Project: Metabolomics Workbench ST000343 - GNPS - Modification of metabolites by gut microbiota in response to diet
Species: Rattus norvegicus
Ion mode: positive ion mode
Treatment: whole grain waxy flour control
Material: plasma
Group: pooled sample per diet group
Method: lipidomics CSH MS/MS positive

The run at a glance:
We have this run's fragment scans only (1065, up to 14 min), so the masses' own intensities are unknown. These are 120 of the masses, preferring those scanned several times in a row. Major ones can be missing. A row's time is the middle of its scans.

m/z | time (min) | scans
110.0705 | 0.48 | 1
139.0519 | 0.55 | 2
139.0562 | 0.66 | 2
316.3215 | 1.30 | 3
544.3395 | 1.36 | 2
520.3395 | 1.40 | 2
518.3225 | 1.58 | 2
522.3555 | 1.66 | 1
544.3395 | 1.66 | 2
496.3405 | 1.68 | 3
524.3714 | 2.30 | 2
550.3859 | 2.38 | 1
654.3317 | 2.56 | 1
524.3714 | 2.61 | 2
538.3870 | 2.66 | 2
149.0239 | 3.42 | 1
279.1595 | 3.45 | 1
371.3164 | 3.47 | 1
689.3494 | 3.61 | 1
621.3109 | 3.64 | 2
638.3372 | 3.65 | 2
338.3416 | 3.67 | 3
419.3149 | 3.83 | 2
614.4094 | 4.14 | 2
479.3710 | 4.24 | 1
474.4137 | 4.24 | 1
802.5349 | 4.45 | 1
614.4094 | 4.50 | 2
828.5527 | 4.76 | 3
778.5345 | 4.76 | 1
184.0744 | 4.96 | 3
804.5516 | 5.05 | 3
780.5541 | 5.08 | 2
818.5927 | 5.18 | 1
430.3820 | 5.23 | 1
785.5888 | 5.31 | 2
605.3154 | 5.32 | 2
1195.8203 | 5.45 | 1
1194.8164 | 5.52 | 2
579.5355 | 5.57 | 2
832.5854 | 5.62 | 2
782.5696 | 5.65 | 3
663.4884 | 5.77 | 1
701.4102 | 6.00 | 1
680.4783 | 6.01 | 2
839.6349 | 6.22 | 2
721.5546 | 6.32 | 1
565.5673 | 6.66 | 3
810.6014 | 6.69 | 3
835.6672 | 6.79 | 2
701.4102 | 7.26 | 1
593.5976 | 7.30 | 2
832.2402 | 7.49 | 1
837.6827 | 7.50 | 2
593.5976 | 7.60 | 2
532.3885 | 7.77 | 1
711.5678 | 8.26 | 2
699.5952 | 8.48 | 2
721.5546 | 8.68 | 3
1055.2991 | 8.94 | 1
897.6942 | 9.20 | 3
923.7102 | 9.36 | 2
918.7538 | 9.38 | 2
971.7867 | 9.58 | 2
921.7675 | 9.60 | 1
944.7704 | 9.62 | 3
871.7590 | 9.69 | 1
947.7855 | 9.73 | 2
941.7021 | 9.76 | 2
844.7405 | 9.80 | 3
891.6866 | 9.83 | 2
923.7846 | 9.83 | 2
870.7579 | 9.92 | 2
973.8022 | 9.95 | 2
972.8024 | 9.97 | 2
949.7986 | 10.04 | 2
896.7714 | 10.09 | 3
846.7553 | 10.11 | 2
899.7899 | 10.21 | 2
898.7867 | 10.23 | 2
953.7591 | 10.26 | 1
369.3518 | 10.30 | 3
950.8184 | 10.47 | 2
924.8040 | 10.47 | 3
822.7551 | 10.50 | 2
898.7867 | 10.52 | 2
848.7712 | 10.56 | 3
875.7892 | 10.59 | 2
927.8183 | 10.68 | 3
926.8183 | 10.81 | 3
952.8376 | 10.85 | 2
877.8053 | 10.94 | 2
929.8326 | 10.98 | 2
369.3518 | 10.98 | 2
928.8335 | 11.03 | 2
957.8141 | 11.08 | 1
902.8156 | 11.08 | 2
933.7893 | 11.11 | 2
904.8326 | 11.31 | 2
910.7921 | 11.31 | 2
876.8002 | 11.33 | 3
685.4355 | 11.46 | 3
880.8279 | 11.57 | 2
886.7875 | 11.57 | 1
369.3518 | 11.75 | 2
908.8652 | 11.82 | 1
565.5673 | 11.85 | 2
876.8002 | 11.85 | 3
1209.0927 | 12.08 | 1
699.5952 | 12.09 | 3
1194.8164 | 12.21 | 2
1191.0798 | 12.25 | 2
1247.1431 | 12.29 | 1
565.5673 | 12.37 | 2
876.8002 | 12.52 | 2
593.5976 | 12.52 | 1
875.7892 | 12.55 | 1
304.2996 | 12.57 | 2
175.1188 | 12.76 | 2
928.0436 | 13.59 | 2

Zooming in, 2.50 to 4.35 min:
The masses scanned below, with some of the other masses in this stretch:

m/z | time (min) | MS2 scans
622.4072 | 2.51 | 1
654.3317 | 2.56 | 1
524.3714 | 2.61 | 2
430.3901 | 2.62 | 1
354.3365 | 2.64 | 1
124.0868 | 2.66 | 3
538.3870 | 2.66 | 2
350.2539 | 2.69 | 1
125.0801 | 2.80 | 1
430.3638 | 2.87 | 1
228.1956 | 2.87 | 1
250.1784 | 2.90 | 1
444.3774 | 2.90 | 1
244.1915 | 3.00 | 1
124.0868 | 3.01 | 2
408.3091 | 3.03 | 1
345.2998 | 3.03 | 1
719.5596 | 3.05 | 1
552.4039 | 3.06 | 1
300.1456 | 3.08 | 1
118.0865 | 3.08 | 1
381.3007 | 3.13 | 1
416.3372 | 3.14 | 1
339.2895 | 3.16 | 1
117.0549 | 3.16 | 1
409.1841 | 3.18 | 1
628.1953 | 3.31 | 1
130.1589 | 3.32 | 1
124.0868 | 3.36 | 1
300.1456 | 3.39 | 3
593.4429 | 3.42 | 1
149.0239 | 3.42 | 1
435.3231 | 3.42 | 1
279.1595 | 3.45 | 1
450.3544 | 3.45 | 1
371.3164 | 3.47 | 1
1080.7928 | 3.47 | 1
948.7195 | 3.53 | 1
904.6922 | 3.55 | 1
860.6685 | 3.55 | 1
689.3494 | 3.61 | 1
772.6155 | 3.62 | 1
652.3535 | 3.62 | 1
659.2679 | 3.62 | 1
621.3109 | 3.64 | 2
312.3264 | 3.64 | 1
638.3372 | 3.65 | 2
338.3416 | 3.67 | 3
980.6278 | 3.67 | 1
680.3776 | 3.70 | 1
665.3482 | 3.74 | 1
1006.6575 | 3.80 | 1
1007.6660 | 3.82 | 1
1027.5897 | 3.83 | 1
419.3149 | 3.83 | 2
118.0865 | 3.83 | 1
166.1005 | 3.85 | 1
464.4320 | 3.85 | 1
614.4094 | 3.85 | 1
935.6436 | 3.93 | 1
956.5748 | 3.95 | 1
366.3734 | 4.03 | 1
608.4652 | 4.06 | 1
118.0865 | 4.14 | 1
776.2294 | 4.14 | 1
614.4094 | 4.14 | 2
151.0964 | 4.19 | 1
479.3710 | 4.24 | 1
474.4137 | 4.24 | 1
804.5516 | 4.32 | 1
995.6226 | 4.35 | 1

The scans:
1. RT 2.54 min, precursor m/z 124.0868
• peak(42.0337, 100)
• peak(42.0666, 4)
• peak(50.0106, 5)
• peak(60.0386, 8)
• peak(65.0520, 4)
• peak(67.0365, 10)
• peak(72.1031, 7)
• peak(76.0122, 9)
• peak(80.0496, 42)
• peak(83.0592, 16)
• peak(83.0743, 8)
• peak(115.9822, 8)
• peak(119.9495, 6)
C6H10N3+; most likely C6H9N3 as [M+H]+. No structure assigned. A better scan would help confirm this. Confidence 0.78.
Candidates for C6H9N3 [M+H]+, with the chance of each: 0.31 2,4,6-trimethyl-1,3,5-triazine, Cc1nc(C)nc(C)n1 | 0.69 not listed
Peaks: 42.0337 = C2H4N+ | 80.0496 = C5H6N+ | 83.0592 = C4H7N2+

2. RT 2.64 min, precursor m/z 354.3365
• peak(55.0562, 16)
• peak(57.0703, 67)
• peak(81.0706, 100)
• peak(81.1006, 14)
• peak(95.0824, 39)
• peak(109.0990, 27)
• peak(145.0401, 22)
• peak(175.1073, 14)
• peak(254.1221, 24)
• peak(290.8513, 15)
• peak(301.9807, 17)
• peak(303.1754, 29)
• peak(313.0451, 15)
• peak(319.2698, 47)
Tentative composition C22H44NO2+. Much of the strong signal is not assigned to this ion.

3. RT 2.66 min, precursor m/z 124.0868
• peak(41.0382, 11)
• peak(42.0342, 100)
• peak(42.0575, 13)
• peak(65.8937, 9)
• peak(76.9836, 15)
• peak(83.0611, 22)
C6H10N3+; most likely C6H9N3 as [M+H]+. No structure assigned. A better scan would help confirm this. Confidence 0.78.
Candidates for C6H9N3 [M+H]+, with the chance of each: 0.37 3,3'-Iminobispropanenitrile, N#CCCNCCC#N | 0.18 2,5-dimethylpyrimidin-4-amine, Cc1ncc(C)c(N)n1 | 0.45 not listed
Peaks: 41.0382 = C3H5+ | 42.0342 = C2H4N+

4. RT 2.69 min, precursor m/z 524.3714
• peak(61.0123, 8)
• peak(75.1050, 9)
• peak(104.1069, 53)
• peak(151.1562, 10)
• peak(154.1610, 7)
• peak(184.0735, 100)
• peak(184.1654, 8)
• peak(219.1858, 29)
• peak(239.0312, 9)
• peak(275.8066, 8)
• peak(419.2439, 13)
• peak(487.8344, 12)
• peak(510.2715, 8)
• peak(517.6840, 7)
Fragments are those of a lysophosphatidylcholine. Mass fits LPC 18:0, C26H54NO7P, as [M+H]+. The spectrum gives chain length, not branching or attachment site.
Peaks: 104.1069 = C5H14NO+ | 184.0735 = C5H15NO4P+ | 239.0312 = C7H12O7P+

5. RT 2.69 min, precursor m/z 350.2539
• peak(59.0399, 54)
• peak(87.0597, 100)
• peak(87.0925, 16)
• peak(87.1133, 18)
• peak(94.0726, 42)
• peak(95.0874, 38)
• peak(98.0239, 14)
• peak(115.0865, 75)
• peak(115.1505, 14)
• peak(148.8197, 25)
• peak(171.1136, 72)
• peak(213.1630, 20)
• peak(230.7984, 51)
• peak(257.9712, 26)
No annotation.

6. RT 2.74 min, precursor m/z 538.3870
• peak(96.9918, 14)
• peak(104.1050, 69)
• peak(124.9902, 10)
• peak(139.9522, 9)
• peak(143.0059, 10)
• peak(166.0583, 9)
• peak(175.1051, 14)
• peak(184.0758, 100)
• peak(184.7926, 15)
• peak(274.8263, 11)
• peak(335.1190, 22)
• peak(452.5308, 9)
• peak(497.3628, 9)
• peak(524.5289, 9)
Probably LPC 19:0, C27H56NO7P, as [M+H]+. Much of the strong signal is not assigned to this ion.

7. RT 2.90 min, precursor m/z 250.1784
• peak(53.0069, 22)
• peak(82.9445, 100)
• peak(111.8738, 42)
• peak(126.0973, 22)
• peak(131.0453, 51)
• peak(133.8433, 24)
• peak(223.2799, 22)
Tentative composition C13H25NNaO2+. Another ion of the same compound would help confirm this. Much of the strong signal is not assigned to this ion.

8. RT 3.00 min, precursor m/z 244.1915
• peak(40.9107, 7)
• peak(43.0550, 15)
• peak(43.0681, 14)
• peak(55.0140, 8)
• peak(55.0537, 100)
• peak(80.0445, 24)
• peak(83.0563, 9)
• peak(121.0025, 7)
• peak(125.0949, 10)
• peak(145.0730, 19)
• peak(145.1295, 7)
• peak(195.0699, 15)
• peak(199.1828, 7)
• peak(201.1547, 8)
Tentative composition C13H26NO3+. Confidence 0.61.
Peaks: 43.0550 = C3H7+ | 55.0537 = C4H7+ | 125.0949 = C8H13O+

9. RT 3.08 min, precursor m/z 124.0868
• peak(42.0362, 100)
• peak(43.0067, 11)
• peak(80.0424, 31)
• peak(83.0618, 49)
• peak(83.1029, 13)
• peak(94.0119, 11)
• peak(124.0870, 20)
Tentative composition C6H10N3+. Much of the strong signal is not assigned to this ion.

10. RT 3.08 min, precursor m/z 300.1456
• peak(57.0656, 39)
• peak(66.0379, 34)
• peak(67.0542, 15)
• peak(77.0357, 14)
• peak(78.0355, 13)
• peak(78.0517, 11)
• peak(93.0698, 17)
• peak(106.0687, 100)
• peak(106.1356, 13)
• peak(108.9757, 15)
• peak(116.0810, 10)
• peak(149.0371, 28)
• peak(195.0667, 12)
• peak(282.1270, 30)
Unknown.

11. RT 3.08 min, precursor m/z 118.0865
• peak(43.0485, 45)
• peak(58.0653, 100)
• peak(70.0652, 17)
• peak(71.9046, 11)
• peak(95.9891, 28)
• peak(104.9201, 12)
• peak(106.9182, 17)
Composition C5H12NO2+; not identified further. Confidence 0.97.
Peaks: 58.0653 = C3H8N+ | 70.0652 = C4H8N+

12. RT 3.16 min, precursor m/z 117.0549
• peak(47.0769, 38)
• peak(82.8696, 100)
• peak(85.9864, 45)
C5H9O3+; most likely C5H8O3 as [M+H]+. No structure assigned. Much of the strong signal is not assigned to this ion.

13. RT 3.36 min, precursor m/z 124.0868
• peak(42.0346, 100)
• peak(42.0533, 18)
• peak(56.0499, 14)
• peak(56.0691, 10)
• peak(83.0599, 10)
Likely 3,3'-Iminobispropanenitrile, N#CCCNCCC#N (C6H9N3, [M+H]+). Confidence 0.90.
Candidates for C6H9N3 [M+H]+, with the chance of each: 0.90 3,3'-Iminobispropanenitrile, N#CCCNCCC#N | 0.10 not listed
Peaks: 42.0346 = C2H4N+ | 56.0499 = C3H6N+ | 83.0599 = C4H7N2+

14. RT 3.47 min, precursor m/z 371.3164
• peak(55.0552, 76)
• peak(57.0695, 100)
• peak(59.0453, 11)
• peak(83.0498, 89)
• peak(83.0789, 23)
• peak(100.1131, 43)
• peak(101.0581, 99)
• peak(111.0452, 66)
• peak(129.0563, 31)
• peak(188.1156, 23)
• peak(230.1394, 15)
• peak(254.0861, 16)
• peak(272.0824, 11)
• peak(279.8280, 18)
Composition C22H43O4+; not identified further.

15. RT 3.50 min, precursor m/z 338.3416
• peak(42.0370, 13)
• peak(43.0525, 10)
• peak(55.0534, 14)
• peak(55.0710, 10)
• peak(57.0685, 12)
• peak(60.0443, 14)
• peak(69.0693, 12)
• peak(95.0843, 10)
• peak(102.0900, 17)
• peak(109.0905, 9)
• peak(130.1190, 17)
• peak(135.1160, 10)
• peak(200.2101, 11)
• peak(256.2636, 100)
C22H44NO+; most likely C22H43NO as [M+H]+. No structure assigned. Confidence 0.78.
Peaks: 55.0534 = C4H7+ | 60.0443 = C2H6NO+ | 69.0693 = C5H9+ | 95.0843 = C7H11+ | 135.1160 = C10H15+ | 256.2636 = C16H34NO+

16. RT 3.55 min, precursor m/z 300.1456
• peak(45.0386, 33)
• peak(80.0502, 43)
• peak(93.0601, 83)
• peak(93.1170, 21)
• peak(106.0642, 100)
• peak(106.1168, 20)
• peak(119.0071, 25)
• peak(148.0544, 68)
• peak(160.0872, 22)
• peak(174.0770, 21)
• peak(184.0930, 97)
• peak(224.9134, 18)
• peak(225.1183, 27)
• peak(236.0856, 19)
Not annotated.

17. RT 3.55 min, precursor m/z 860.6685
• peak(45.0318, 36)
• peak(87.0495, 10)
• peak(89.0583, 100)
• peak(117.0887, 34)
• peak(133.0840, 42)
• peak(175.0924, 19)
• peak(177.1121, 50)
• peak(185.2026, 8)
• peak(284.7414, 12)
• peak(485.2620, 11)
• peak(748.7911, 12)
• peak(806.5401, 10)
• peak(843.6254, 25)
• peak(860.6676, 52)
Tentative composition C44H94NO14+.

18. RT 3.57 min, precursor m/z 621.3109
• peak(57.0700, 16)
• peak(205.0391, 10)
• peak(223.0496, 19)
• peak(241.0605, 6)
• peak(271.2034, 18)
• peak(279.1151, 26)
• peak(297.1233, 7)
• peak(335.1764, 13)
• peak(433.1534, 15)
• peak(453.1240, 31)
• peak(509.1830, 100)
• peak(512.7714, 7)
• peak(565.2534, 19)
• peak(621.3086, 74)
C33H51O7P2+; most likely C33H50O7P2 as [M+H]+. No structure assigned. Confidence 0.93. Likely class: Benzene and substituted derivatives.
Peaks: 57.0700 = C4H9+ | 205.0391 = C4H15O5P2+ | 223.0496 = C4H17O6P2+ | 279.1151 = C22H15+ | 297.1233 = C15H22O4P+ | 335.1764 = C19H28O3P+ | 433.1534 = C19H31O7P2+ | 509.1830 = C25H35O7P2+ | 621.3086 = precursor

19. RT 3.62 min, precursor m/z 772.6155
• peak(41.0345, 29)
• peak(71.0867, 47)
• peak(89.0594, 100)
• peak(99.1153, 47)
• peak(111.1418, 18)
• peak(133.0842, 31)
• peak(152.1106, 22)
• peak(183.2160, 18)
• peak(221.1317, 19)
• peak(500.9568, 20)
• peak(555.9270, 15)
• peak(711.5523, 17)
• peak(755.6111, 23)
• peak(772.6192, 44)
Tentative composition C40H86NO12+. Much of the strong signal is not assigned to this ion.

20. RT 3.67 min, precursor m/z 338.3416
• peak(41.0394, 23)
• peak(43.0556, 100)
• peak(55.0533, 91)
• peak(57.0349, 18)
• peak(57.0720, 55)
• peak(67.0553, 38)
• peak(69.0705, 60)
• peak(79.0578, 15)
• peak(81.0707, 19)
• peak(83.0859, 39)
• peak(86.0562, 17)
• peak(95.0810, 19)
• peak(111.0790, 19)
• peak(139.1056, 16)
Tentative composition C22H44NO+. A better scan would help confirm this.

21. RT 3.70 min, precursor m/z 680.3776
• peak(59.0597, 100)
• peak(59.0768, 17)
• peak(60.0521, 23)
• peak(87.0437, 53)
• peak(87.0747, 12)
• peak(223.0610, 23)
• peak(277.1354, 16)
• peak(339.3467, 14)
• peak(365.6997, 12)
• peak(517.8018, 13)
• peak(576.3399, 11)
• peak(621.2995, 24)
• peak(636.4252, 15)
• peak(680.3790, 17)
Unassigned.

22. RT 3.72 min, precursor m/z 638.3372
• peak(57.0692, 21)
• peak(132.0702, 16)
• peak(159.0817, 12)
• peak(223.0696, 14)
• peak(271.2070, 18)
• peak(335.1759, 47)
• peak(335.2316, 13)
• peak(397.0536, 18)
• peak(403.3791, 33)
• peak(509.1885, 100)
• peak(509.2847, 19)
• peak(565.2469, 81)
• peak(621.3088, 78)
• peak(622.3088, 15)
Comes out with scan 18, and the two masses fit one molecule, C33H50O7P2, as [M+H]+ there and [M+NH4]+ here. From this scan alone: Mass differences fit NH3 to 621.3088.

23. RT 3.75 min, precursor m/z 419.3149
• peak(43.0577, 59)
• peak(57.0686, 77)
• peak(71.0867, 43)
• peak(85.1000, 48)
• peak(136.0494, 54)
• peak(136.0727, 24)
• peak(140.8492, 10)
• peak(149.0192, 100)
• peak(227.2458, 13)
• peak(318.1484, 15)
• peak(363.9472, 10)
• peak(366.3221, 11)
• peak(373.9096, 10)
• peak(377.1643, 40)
Tentative composition C26H43O4+. Much of the strong signal is not assigned to this ion.

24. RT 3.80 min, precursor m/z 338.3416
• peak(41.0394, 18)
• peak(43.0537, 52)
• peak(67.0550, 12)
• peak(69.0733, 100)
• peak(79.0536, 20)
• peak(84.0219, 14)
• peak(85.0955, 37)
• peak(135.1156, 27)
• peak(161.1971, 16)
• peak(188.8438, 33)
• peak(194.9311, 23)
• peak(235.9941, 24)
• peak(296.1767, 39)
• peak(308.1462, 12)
Composition C22H44NO+; not identified further. A better scan would help confirm this. Much of the strong signal is not assigned to this ion.

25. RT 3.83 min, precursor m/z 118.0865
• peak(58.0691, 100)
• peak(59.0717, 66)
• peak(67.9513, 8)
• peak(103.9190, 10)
Composition C5H12NO2+; not identified further. Much of the strong signal is not assigned to this ion.

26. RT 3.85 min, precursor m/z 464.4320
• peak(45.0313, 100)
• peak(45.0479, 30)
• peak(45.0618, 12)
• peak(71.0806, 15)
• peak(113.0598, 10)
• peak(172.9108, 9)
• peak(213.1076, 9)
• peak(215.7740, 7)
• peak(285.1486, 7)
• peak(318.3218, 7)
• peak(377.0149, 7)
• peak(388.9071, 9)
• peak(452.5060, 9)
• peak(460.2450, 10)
Unknown.

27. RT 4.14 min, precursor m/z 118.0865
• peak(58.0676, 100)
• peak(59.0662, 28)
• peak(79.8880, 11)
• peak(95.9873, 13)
Composition C5H12NO2+; not identified further. Much of the strong signal is not assigned to this ion.

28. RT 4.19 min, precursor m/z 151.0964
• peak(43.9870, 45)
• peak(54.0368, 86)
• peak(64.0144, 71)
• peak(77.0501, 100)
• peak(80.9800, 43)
Tentative composition C6H15O4+. Much of the strong signal is not assigned to this ion.

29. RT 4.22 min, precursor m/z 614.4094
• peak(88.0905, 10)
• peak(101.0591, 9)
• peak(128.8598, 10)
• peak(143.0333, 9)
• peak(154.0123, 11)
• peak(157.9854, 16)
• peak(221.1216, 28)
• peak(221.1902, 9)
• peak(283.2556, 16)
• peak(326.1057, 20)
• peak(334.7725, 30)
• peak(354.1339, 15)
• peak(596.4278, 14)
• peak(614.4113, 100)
Not annotated.

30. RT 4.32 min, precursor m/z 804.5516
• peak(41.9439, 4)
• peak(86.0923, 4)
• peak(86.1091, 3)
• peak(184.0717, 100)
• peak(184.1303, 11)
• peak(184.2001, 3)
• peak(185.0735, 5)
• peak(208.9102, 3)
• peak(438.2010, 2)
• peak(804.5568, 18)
phosphatidylcholine; PC 38:7; C46H78NO8P; [M+H]+. Sum composition; the individual chains are not resolved.
Peaks: 804.5568 = precursor

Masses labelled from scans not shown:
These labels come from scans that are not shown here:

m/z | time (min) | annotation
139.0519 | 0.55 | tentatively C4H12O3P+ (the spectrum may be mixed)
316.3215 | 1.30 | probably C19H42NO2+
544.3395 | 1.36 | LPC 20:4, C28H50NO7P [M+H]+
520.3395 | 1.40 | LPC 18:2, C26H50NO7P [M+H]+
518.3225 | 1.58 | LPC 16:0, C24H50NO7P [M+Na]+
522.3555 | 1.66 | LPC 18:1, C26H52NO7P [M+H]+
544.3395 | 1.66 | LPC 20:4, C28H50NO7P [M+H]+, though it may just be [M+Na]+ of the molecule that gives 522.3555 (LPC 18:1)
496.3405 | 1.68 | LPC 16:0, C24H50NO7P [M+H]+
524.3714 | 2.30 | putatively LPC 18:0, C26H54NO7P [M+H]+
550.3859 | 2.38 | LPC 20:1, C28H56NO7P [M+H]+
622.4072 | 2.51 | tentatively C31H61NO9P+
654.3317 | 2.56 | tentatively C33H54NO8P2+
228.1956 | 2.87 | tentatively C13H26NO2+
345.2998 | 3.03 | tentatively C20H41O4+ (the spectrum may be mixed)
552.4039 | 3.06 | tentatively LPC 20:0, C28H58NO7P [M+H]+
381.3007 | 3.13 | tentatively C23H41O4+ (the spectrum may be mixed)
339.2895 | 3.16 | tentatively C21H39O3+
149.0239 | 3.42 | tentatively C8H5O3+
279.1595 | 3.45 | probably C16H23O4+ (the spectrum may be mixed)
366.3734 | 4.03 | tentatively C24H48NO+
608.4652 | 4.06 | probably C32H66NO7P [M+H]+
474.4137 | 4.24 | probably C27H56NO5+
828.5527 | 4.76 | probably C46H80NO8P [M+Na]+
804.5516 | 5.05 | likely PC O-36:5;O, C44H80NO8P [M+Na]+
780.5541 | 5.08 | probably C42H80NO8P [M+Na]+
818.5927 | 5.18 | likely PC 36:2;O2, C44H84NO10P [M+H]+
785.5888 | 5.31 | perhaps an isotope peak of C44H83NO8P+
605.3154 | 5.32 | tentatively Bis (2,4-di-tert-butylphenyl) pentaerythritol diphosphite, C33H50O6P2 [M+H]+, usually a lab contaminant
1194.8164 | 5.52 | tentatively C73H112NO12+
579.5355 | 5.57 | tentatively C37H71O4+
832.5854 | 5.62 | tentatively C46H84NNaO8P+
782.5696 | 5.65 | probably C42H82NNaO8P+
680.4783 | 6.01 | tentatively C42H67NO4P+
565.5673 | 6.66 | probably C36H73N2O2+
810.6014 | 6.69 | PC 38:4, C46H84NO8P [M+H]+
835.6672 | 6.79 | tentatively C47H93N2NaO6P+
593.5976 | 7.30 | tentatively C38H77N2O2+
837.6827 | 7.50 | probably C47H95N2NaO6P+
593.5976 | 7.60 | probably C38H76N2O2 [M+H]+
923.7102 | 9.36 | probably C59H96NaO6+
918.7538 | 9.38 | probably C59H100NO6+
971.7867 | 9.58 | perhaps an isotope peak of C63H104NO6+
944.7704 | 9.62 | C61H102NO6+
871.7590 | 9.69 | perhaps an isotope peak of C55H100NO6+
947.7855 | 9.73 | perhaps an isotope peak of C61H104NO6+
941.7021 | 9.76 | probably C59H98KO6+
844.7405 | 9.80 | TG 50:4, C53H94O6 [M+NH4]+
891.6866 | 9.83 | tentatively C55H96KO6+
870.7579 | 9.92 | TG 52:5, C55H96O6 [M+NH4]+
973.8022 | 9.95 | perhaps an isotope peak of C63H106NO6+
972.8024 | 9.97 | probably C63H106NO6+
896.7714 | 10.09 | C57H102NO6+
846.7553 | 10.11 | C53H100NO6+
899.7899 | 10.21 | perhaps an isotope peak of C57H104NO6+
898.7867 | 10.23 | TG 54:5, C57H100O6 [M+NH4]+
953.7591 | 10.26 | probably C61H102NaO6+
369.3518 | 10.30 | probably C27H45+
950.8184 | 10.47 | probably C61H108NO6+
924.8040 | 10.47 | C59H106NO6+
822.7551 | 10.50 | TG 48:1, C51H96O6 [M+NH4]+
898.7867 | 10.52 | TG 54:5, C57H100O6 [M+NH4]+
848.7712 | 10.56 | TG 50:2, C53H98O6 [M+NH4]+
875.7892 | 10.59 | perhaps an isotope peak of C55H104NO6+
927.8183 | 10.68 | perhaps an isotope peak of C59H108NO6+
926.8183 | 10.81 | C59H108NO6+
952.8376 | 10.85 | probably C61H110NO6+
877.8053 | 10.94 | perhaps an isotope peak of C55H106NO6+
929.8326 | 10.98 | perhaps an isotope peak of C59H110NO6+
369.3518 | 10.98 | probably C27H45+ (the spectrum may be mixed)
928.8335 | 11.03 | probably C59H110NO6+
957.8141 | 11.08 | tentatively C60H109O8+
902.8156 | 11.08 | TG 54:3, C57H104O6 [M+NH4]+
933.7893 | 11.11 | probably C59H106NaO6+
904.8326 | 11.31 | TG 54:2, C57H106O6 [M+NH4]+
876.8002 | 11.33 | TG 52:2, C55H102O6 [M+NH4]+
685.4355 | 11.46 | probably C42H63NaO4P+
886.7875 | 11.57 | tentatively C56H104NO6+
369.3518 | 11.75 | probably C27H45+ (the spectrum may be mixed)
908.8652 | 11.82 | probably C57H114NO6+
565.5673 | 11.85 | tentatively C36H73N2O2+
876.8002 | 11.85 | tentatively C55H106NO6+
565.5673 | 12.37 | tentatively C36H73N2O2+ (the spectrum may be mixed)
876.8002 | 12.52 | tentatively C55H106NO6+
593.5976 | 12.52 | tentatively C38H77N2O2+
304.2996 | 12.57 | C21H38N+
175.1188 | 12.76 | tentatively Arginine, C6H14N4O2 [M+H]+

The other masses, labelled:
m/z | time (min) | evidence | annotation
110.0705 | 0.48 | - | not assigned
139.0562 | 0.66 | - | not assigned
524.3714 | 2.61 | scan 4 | LPC 18:0, C26H54NO7P [M+H]+
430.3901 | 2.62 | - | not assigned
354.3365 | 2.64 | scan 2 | tentatively C22H44NO2+ (the spectrum may be mixed)
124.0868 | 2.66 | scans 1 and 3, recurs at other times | probably C6H9N3 [M+H]+ (perhaps background, or a peak's tail)
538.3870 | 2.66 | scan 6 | likely LPC 19:0, C27H56NO7P [M+H]+ (the spectrum may be mixed)
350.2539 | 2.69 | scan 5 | not assigned
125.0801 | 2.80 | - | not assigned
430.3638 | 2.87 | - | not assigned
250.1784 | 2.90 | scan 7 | tentatively C13H25NNaO2+ (the spectrum may be mixed)
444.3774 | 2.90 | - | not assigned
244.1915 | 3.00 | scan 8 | tentatively C13H26NO3+
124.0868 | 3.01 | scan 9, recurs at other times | tentatively C6H10N3+ (the spectrum may be mixed) (perhaps background, or a peak's tail)
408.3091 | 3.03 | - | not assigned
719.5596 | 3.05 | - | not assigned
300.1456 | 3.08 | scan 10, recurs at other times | not assigned (perhaps background, or a peak's tail)
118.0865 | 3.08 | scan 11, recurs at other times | C5H12NO2+ (perhaps background, or a peak's tail)
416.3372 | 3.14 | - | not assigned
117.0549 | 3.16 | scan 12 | probably C5H8O3 [M+H]+ (the spectrum may be mixed)
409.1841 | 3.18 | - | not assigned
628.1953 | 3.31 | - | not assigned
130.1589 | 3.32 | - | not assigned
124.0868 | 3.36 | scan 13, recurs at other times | likely 3,3'-Iminobispropanenitrile, C6H9N3 [M+H]+ (perhaps background, or a peak's tail)
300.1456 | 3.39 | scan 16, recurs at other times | not assigned (perhaps background, or a peak's tail)
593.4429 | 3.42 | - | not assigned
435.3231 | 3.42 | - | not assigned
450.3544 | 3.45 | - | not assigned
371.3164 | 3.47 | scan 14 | probably C22H43O4+
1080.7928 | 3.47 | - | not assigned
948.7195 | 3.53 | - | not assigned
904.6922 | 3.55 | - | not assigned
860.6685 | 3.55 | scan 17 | tentatively C44H94NO14+
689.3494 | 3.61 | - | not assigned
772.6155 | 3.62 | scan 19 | tentatively C40H86NO12+ (the spectrum may be mixed)
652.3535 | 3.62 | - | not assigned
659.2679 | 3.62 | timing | probably [M+K]+ of the molecule that gives 621.3109 (C33H50O7P2)
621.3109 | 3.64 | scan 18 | probably C33H50O7P2 [M+H]+
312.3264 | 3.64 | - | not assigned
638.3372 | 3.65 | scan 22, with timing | probably [M+NH4]+ of the molecule that gives 621.3109 (C33H50O7P2)
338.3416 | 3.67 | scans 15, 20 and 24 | probably C22H43NO [M+H]+
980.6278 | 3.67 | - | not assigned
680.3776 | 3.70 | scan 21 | not assigned
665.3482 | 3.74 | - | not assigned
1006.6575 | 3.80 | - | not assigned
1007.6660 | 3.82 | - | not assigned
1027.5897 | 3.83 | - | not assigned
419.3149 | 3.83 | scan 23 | tentatively C26H43O4+ (the spectrum may be mixed)
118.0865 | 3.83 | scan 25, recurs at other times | probably C5H12NO2+ (the spectrum may be mixed) (perhaps background, or a peak's tail)
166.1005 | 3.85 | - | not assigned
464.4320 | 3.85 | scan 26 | not assigned
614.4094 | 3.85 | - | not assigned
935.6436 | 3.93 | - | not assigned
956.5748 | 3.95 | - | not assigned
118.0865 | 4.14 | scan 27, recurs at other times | probably C5H12NO2+ (the spectrum may be mixed) (perhaps background, or a peak's tail)
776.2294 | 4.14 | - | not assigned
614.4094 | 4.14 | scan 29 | not assigned
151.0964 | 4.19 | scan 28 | tentatively C6H15O4+ (the spectrum may be mixed)
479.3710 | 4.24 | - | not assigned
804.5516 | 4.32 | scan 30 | PC 38:7, C46H78NO8P [M+H]+
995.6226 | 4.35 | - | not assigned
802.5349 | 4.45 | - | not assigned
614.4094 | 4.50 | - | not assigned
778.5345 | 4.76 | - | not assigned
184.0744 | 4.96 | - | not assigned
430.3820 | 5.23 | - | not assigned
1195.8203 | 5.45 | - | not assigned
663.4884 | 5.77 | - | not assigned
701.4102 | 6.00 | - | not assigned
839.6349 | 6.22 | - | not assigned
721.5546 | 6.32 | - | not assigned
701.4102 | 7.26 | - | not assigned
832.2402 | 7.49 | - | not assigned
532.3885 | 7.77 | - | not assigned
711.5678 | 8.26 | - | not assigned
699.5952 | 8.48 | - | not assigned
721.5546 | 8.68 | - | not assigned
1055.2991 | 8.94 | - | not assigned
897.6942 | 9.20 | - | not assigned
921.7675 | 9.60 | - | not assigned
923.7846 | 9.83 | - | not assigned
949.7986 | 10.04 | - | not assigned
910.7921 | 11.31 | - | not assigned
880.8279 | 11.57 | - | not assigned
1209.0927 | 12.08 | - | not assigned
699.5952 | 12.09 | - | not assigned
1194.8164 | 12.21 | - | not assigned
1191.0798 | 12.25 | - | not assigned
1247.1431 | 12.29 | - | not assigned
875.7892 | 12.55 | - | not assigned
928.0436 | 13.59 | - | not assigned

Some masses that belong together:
- At 3.64 min, 3 masses probably come from one molecule, C33H50O7P2: 621.3109 [M+H]+, 638.3372 [M+NH4]+ and 659.2679 [M+K]+.